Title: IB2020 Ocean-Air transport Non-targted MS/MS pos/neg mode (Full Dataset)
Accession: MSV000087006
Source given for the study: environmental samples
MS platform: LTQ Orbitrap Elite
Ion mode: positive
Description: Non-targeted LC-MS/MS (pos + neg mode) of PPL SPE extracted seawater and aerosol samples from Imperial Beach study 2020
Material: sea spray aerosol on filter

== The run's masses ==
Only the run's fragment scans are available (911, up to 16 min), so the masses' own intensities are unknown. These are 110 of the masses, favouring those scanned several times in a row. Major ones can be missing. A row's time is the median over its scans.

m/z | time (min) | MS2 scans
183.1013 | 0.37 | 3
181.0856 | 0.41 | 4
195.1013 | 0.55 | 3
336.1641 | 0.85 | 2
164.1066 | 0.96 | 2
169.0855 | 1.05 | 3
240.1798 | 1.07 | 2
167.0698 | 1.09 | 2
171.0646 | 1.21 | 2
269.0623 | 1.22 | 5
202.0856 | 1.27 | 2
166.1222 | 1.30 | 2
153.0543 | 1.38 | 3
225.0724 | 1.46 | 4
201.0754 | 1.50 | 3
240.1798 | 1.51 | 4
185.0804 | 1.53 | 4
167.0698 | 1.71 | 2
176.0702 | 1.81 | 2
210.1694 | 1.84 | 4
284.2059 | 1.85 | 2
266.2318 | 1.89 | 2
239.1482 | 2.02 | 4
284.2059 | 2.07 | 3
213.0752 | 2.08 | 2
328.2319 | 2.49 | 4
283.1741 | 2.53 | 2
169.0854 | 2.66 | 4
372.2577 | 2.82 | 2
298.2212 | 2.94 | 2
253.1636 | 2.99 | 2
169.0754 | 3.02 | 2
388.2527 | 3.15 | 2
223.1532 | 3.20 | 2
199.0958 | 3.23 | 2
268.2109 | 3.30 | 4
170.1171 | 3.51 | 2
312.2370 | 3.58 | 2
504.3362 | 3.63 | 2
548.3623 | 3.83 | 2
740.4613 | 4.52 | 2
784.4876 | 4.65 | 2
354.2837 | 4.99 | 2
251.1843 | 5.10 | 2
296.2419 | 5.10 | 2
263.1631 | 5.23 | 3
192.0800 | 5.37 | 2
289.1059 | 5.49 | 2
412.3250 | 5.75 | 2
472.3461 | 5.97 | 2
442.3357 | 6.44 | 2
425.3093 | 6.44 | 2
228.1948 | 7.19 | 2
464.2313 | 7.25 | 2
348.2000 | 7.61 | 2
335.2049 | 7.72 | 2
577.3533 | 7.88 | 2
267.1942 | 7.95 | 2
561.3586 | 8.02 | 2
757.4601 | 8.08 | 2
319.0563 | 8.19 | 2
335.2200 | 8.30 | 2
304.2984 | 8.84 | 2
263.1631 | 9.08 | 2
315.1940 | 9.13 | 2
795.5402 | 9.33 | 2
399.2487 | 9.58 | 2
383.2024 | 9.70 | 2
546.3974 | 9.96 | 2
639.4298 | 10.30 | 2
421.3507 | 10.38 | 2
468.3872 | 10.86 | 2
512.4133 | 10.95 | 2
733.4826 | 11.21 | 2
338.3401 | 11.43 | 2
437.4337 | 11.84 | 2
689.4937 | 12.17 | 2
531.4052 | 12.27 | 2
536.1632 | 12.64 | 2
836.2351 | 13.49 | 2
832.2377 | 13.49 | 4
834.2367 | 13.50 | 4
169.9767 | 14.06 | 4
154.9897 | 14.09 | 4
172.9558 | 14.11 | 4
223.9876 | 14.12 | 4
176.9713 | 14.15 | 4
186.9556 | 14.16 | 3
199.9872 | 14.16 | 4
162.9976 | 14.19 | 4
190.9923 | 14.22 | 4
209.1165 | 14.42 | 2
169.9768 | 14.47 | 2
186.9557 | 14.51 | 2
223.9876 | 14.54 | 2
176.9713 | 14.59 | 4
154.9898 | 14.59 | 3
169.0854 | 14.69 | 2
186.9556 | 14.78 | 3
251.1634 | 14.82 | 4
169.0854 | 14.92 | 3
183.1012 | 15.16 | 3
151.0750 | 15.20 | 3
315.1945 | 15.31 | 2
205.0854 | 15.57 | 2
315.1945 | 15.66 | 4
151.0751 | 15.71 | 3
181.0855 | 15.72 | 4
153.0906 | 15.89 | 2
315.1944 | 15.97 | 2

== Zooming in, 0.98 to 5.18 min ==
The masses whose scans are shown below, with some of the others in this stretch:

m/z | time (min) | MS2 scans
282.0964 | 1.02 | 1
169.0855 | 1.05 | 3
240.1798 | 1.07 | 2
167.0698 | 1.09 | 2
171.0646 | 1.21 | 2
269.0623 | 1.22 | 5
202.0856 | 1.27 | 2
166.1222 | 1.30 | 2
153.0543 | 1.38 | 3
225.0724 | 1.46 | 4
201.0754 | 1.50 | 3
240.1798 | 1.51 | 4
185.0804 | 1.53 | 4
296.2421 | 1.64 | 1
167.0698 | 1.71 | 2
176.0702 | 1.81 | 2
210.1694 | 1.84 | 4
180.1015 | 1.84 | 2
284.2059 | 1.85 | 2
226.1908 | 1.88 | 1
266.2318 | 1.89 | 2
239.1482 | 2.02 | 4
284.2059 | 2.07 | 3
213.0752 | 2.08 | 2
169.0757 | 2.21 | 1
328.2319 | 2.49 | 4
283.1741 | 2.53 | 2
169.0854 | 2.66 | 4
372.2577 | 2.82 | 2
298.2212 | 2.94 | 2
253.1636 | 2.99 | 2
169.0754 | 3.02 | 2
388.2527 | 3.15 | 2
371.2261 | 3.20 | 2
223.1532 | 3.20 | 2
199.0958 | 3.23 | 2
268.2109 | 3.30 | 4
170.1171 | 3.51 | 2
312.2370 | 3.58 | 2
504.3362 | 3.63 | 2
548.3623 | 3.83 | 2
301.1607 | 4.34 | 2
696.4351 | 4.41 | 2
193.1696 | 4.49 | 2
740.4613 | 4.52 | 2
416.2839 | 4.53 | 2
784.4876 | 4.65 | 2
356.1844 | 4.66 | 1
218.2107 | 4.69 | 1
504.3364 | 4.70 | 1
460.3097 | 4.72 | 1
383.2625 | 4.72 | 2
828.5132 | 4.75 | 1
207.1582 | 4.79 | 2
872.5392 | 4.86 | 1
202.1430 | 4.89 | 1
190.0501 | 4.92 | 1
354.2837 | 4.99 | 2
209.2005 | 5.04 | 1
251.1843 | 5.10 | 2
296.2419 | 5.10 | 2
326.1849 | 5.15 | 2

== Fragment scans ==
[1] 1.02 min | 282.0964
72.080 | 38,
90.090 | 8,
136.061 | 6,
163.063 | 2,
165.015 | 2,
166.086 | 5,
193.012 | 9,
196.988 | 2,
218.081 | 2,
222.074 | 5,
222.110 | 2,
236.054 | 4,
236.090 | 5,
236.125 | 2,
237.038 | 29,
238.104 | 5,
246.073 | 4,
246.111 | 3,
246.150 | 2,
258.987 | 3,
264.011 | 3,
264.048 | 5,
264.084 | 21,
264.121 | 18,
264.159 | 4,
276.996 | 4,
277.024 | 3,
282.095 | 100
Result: Best ion formula, uncertain: C13H16NO6+.
Possible structures for C13H15NO6 [M+H]+ (probability):
- 0.21 2-[2-(dimethylamino)ethoxycarbonyl]terephthalic acid, CN(C)CCOC(=O)c1cc(C(=O)O)ccc1C(=O)O
- 0.79 none of these

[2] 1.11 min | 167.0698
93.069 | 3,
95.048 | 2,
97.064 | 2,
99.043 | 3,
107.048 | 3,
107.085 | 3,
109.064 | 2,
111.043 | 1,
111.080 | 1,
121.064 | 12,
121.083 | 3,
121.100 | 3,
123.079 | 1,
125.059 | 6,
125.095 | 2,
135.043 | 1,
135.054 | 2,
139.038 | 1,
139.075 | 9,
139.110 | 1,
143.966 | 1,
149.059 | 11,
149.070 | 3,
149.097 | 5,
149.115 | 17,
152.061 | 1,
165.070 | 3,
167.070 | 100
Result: Fragment formulas: 149.059 C9H9O2+, 121.064 C8H9O+. Composition C9H11O3+; not identified further.

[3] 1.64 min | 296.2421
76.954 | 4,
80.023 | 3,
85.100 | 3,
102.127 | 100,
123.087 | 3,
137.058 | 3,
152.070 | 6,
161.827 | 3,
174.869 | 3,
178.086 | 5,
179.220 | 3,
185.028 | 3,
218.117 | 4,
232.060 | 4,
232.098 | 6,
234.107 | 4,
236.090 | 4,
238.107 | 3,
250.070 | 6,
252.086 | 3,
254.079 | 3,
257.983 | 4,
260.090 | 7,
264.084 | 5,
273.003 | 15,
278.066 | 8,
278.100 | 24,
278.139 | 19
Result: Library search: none. No confident formula. Low-mass fragments fit 102.127 C6H16N+.

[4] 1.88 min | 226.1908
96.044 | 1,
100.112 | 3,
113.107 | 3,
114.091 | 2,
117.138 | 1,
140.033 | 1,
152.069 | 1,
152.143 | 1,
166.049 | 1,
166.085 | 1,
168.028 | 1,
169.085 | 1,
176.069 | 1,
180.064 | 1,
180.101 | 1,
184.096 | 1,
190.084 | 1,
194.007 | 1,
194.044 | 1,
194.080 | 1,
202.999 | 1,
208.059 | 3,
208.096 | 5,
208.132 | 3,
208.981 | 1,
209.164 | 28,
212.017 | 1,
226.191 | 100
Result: Composition C12H24N3O+; not identified further. This scan alone may not settle the call.

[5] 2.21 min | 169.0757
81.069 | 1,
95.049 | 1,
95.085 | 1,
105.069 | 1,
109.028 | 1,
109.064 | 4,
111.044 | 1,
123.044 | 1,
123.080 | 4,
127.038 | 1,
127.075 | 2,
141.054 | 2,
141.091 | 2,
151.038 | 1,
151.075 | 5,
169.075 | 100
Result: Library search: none. No confident formula. Low-mass fragments fit 105.069 C8H9+, 95.085 C7H11+, 81.069 C6H9+.

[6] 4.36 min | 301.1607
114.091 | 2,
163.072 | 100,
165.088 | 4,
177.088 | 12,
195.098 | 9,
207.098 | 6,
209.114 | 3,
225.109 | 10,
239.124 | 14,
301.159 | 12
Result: C11H21N6O4+; most likely C11H20N6O4 as [M+H]+. No structure assigned.
Possible structures (probability):
- 0.18 COCNc1nc(N(CO)COC)nc(N(CO)COC)n1 as [M+H-H2O]+
- 0.07 COCNc1nc(NC(C)=O)nc(N(COC)COC)n1 as [M+H]+
- 0.06 COCN(CO)c1nc(NCO)nc(N(COC)COC)n1 as [M+H-H2O]+
- 0.04 COCNc1nc(N(C)COC)nc(N(C=O)COC)n1 as [M+H]+
- 0.65 none of these

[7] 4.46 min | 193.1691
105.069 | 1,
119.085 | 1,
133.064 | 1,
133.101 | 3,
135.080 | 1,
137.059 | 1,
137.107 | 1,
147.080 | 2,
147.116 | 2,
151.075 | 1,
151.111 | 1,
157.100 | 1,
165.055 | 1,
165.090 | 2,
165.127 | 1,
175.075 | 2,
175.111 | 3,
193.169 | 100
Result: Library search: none. No confident formula. Mass differences fit C4H8 to 137.107. Low-mass fragments fit 147.116 C11H15+, 137.107 C8H13N2+, 133.101 C10H13+, 119.085 C9H11+, 105.069 C8H9+.

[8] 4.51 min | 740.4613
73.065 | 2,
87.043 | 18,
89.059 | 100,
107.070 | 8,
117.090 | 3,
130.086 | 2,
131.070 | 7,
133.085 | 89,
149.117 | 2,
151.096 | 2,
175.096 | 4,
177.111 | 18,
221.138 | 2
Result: Likely HO-PEG16-OH, OCCOCCOCCOCCOCCOCCOCCOCCOCCOCCOCCOCCOCCOCCOCCOCCO (C32H66O17, [M+NH4]+). Likely class: Organooxygen compounds.
Possible structures for C32H66O17 [M+NH4]+ (probability):
- 0.84 HO-PEG16-OH, OCCOCCOCCOCCOCCOCCOCCOCCOCCOCCOCCOCCOCCOCCOCCOCCO
- 0.16 none of these

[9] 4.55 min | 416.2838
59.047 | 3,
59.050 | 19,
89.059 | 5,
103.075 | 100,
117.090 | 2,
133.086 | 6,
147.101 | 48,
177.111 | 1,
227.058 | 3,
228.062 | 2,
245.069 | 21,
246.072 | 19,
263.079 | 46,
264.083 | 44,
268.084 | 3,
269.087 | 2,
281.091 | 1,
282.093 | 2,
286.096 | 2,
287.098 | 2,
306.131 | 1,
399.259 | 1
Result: Fragments: 147.101 C7H15O3+, 103.075 C5H11O2+, 59.050 C3H7O+. C18H42NO9+; most likely C18H38O9 as [M+NH4]+. No structure assigned. Likely class: Organooxygen compounds.
Possible structures for C18H38O9 [M+NH4]+ (probability):
- 0.47 COCCOCCOCCOCCOCCOCCOCCOCCOC
- 0.53 none of these

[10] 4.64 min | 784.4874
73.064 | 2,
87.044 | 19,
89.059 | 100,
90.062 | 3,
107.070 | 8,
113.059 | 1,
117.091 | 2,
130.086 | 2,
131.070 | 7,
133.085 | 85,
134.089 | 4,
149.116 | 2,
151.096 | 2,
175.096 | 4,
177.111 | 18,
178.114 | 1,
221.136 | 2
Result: Fragment formulas: 177.111 C8H17O4+, 133.085 C6H13O3+, 89.059 C4H9O2+, 87.044 C4H7O2+. Likely HO-PEG17-OH, OCCOCCOCCOCCOCCOCCOCCOCCOCCOCCOCCOCCOCCOCCOCCOCCOCCO (C34H70O18, [M+NH4]+). Likely class: Organooxygen compounds.
Possible structures for C34H70O18 [M+NH4]+ (probability):
- 0.87 HO-PEG17-OH, OCCOCCOCCOCCOCCOCCOCCOCCOCCOCCOCCOCCOCCOCCOCCOCCOCCO
- 0.13 none of these

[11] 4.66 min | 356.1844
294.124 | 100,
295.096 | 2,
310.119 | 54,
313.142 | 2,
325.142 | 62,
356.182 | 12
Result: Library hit: Glaucine; C21H25NO4; [M+H]+; COc1cc2c(cc1OC)-c1c(OC)c(OC)cc3c1C(C2)N(C)CC3. (Alkaloids and derivatives / Aporphines)

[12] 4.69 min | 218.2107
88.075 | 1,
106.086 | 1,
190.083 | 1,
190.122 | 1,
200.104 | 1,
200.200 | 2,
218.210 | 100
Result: Composition C12H28NO2+; not identified further.

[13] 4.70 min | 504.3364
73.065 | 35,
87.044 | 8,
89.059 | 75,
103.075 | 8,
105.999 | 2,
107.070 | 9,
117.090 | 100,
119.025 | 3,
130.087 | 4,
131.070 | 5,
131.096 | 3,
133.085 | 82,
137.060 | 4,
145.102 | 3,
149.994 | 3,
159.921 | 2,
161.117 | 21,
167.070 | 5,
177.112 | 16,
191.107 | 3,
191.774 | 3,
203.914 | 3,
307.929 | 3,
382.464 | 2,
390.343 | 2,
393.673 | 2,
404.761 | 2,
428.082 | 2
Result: Tentatively CCOCCOCCOCCOCCOCCOCCOCCOCCOCCOCCO (C22H46O11, [M+NH4]+). Likely class: Organooxygen compounds.
Possible structures for C22H46O11 [M+NH4]+ (probability):
- 0.60 CCOCCOCCOCCOCCOCCOCCOCCOCCOCCOCCO
- 0.40 none of these

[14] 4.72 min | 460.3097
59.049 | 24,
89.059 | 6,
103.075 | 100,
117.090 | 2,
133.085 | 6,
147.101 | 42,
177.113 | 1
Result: Fragment formulas: 147.101 C7H15O3+, 103.075 C5H11O2+, 59.049 C3H7O+. Likely COCCOCCOCCOCCOCCOCCOCCOCCOCCOC (C20H42O10, [M+NH4]+). Likely class: Organooxygen compounds.
Possible structures for C20H42O10 [M+NH4]+ (probability):
- 0.73 COCCOCCOCCOCCOCCOCCOCCOCCOCCOC
- 0.27 none of these

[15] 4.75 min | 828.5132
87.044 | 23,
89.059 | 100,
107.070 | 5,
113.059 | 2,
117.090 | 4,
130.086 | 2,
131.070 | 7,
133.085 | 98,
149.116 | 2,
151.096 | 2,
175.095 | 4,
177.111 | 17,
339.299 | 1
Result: Assigned ions: 177.111 C8H17O4+, 133.085 C6H13O3+, 131.070 C6H11O3+, 107.070 C4H11O3+, 89.059 C4H9O2+, 87.044 C4H7O2+. Likely OCCOCCOCCOCCOCCOCCOCCOCCOCCOCCOCCOCCOCCOCCOCCOCCOCCOCCO (C36H74O19, [M+NH4]+). Likely class: Organooxygen compounds.
Possible structures for C36H74O19 [M+NH4]+ (probability):
- 0.70 OCCOCCOCCOCCOCCOCCOCCOCCOCCOCCOCCOCCOCCOCCOCCOCCOCCOCCO
- 0.30 none of these

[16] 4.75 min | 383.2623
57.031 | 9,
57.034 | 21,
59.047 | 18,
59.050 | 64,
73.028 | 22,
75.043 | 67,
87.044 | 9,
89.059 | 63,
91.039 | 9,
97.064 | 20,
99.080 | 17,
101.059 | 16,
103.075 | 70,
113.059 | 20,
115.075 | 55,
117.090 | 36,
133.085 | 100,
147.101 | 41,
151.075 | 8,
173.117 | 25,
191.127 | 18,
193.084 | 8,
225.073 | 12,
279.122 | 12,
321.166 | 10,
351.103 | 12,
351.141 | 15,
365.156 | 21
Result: Peaks explained: 133.085 C6H13O3+, 103.075 C5H11O2+, 75.043 C3H7O2+, 59.050 C3H7O+. C18H39O8+; most likely C18H38O8 as [M+H]+. No structure assigned. Likely class: Organooxygen compounds.

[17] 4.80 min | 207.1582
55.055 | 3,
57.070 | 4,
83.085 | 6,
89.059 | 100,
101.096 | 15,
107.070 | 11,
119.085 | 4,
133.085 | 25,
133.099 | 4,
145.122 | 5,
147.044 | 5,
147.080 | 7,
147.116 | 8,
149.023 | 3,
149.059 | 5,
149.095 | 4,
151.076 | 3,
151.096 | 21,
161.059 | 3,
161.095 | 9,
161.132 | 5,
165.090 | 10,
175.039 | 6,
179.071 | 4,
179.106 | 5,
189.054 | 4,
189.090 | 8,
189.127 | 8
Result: Tentatively Triethylene glycol monobutyl ether, CCCCOCCOCCOCCO (C10H22O4, [M+H]+). Likely class: Organooxygen compounds.
Possible structures for C10H22O4 [M+H]+ (probability):
- 0.64 Triethylene glycol monobutyl ether, CCCCOCCOCCOCCO
- 0.36 none of these

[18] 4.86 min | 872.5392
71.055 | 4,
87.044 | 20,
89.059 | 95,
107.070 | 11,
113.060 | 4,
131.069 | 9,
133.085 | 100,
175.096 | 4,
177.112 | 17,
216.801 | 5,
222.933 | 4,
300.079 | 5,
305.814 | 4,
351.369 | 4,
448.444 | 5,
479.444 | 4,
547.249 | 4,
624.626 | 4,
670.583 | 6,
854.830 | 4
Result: Likely OCCOCCOCCOCCOCCOCCOCCOCCOCCOCCOCCOCCOCCOCCOCCOCCOCCOCCOCCO (C38H78O20, [M+NH4]+). Likely class: Organooxygen compounds.
Possible structures for C38H78O20 [M+NH4]+ (probability):
- 0.72 OCCOCCOCCOCCOCCOCCOCCOCCOCCOCCOCCOCCOCCOCCOCCOCCOCCOCCOCCO
- 0.28 none of these

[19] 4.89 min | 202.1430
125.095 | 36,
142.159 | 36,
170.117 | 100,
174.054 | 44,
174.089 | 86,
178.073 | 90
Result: Best ion formula, uncertain: C10H20NO3+. This scan alone may not settle the call.

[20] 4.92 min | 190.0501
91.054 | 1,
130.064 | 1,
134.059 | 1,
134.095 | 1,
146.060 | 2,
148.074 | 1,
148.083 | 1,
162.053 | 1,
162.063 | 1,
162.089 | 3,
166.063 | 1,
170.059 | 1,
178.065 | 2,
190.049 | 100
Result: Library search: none. No confident formula. Mass differences fit CO2 to 146.060. Low-mass fragments fit 130.064 C9H8N+, 91.054 C7H7+.

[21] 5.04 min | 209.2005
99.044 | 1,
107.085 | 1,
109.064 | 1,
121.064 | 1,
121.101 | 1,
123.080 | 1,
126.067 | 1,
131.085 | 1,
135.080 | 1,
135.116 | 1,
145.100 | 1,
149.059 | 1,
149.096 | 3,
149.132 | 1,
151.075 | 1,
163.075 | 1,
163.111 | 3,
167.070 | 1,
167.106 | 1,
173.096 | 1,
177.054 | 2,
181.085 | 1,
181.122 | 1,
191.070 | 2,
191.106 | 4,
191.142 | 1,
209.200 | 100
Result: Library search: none. No confident formula. Low-mass fragments fit 149.132 C11H17+, 135.116 C10H15+, 121.101 C9H13+, 107.085 C8H11+.

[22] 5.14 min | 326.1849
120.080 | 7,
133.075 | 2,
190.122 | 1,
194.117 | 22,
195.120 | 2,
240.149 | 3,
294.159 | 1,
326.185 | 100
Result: C19H24N3O2+; most likely C19H23N3O2 as [M+H]+. No structure assigned.

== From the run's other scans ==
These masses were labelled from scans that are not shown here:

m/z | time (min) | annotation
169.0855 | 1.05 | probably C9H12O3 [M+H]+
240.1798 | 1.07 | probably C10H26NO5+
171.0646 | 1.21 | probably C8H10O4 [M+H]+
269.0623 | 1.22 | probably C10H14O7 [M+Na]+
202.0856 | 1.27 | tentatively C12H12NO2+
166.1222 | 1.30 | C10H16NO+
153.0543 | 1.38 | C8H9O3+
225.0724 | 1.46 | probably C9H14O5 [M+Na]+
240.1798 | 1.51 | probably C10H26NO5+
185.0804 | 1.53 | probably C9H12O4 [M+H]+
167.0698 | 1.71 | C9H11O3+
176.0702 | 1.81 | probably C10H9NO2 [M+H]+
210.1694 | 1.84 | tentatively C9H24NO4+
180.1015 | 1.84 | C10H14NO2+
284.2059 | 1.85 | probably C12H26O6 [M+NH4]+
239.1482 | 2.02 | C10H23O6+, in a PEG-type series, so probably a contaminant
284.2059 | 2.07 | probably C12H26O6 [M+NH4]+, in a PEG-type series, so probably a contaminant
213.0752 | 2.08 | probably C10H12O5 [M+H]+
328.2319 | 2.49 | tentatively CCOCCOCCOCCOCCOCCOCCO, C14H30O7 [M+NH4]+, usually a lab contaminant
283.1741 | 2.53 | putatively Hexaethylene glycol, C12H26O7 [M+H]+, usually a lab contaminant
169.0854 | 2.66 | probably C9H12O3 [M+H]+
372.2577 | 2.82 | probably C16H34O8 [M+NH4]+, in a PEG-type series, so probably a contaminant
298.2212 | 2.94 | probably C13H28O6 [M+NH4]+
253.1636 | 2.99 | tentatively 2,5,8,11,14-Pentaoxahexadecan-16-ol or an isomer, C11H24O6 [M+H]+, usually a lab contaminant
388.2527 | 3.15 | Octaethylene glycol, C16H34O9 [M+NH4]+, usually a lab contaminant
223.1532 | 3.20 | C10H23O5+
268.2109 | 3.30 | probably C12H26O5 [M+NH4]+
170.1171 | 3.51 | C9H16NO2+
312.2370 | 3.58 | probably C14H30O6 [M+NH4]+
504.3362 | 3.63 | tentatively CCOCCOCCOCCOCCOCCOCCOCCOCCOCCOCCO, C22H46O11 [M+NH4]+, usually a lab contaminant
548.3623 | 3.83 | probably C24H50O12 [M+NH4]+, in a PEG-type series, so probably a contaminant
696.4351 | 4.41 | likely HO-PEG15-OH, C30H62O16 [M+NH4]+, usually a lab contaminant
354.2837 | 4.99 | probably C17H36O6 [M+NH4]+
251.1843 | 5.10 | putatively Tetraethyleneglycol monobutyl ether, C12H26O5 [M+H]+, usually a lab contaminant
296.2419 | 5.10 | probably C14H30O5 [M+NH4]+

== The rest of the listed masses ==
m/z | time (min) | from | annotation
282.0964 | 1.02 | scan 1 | tentatively C13H16NO6+
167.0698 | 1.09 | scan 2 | C9H11O3+
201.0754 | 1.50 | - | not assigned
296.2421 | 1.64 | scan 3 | not assigned
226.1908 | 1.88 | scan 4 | probably C12H24N3O+
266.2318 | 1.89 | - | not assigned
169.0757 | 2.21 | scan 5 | not assigned
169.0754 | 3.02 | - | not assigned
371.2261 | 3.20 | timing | probably [M+H]+ of the molecule that gives 388.2527 (Octaethylene glycol), usually a lab contaminant
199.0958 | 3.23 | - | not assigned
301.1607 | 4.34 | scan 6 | probably C11H20N6O4 [M+H]+
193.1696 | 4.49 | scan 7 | not assigned
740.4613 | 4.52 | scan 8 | likely HO-PEG16-OH, C32H66O17 [M+NH4]+, usually a lab contaminant
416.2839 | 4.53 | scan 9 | probably C18H38O9 [M+NH4]+
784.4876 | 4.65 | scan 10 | likely HO-PEG17-OH, C34H70O18 [M+NH4]+, usually a lab contaminant
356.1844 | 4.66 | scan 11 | putatively Glaucine, C21H25NO4 [M+H]+
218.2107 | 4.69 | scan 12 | C12H28NO2+
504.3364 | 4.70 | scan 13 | tentatively CCOCCOCCOCCOCCOCCOCCOCCOCCOCCOCCO, C22H46O11 [M+NH4]+, usually a lab contaminant
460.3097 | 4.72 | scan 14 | likely COCCOCCOCCOCCOCCOCCOCCOCCOCCOC, C20H42O10 [M+NH4]+, usually a lab contaminant
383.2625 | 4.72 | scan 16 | probably C18H38O8 [M+H]+
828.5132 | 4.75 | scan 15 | likely OCCOCCOCCOCCOCCOCCOCCOCCOCCOCCOCCOCCOCCOCCOCCOCCOCCOCCO, C36H74O19 [M+NH4]+, usually a lab contaminant
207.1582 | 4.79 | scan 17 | tentatively Triethylene glycol monobutyl ether, C10H22O4 [M+H]+, usually a lab contaminant
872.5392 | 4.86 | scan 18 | likely OCCOCCOCCOCCOCCOCCOCCOCCOCCOCCOCCOCCOCCOCCOCCOCCOCCOCCOCCO, C38H78O20 [M+NH4]+, usually a lab contaminant
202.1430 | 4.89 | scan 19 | tentatively C10H20NO3+
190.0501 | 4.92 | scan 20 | not assigned
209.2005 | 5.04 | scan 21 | not assigned
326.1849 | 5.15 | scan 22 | probably C19H23N3O2 [M+H]+

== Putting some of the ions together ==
- At 3.15 min, 2 masses probably come from one molecule, Octaethylene glycol (C16H34O9), usually a lab contaminant: 388.2527 [M+NH4]+ and 371.2261 [M+H]+.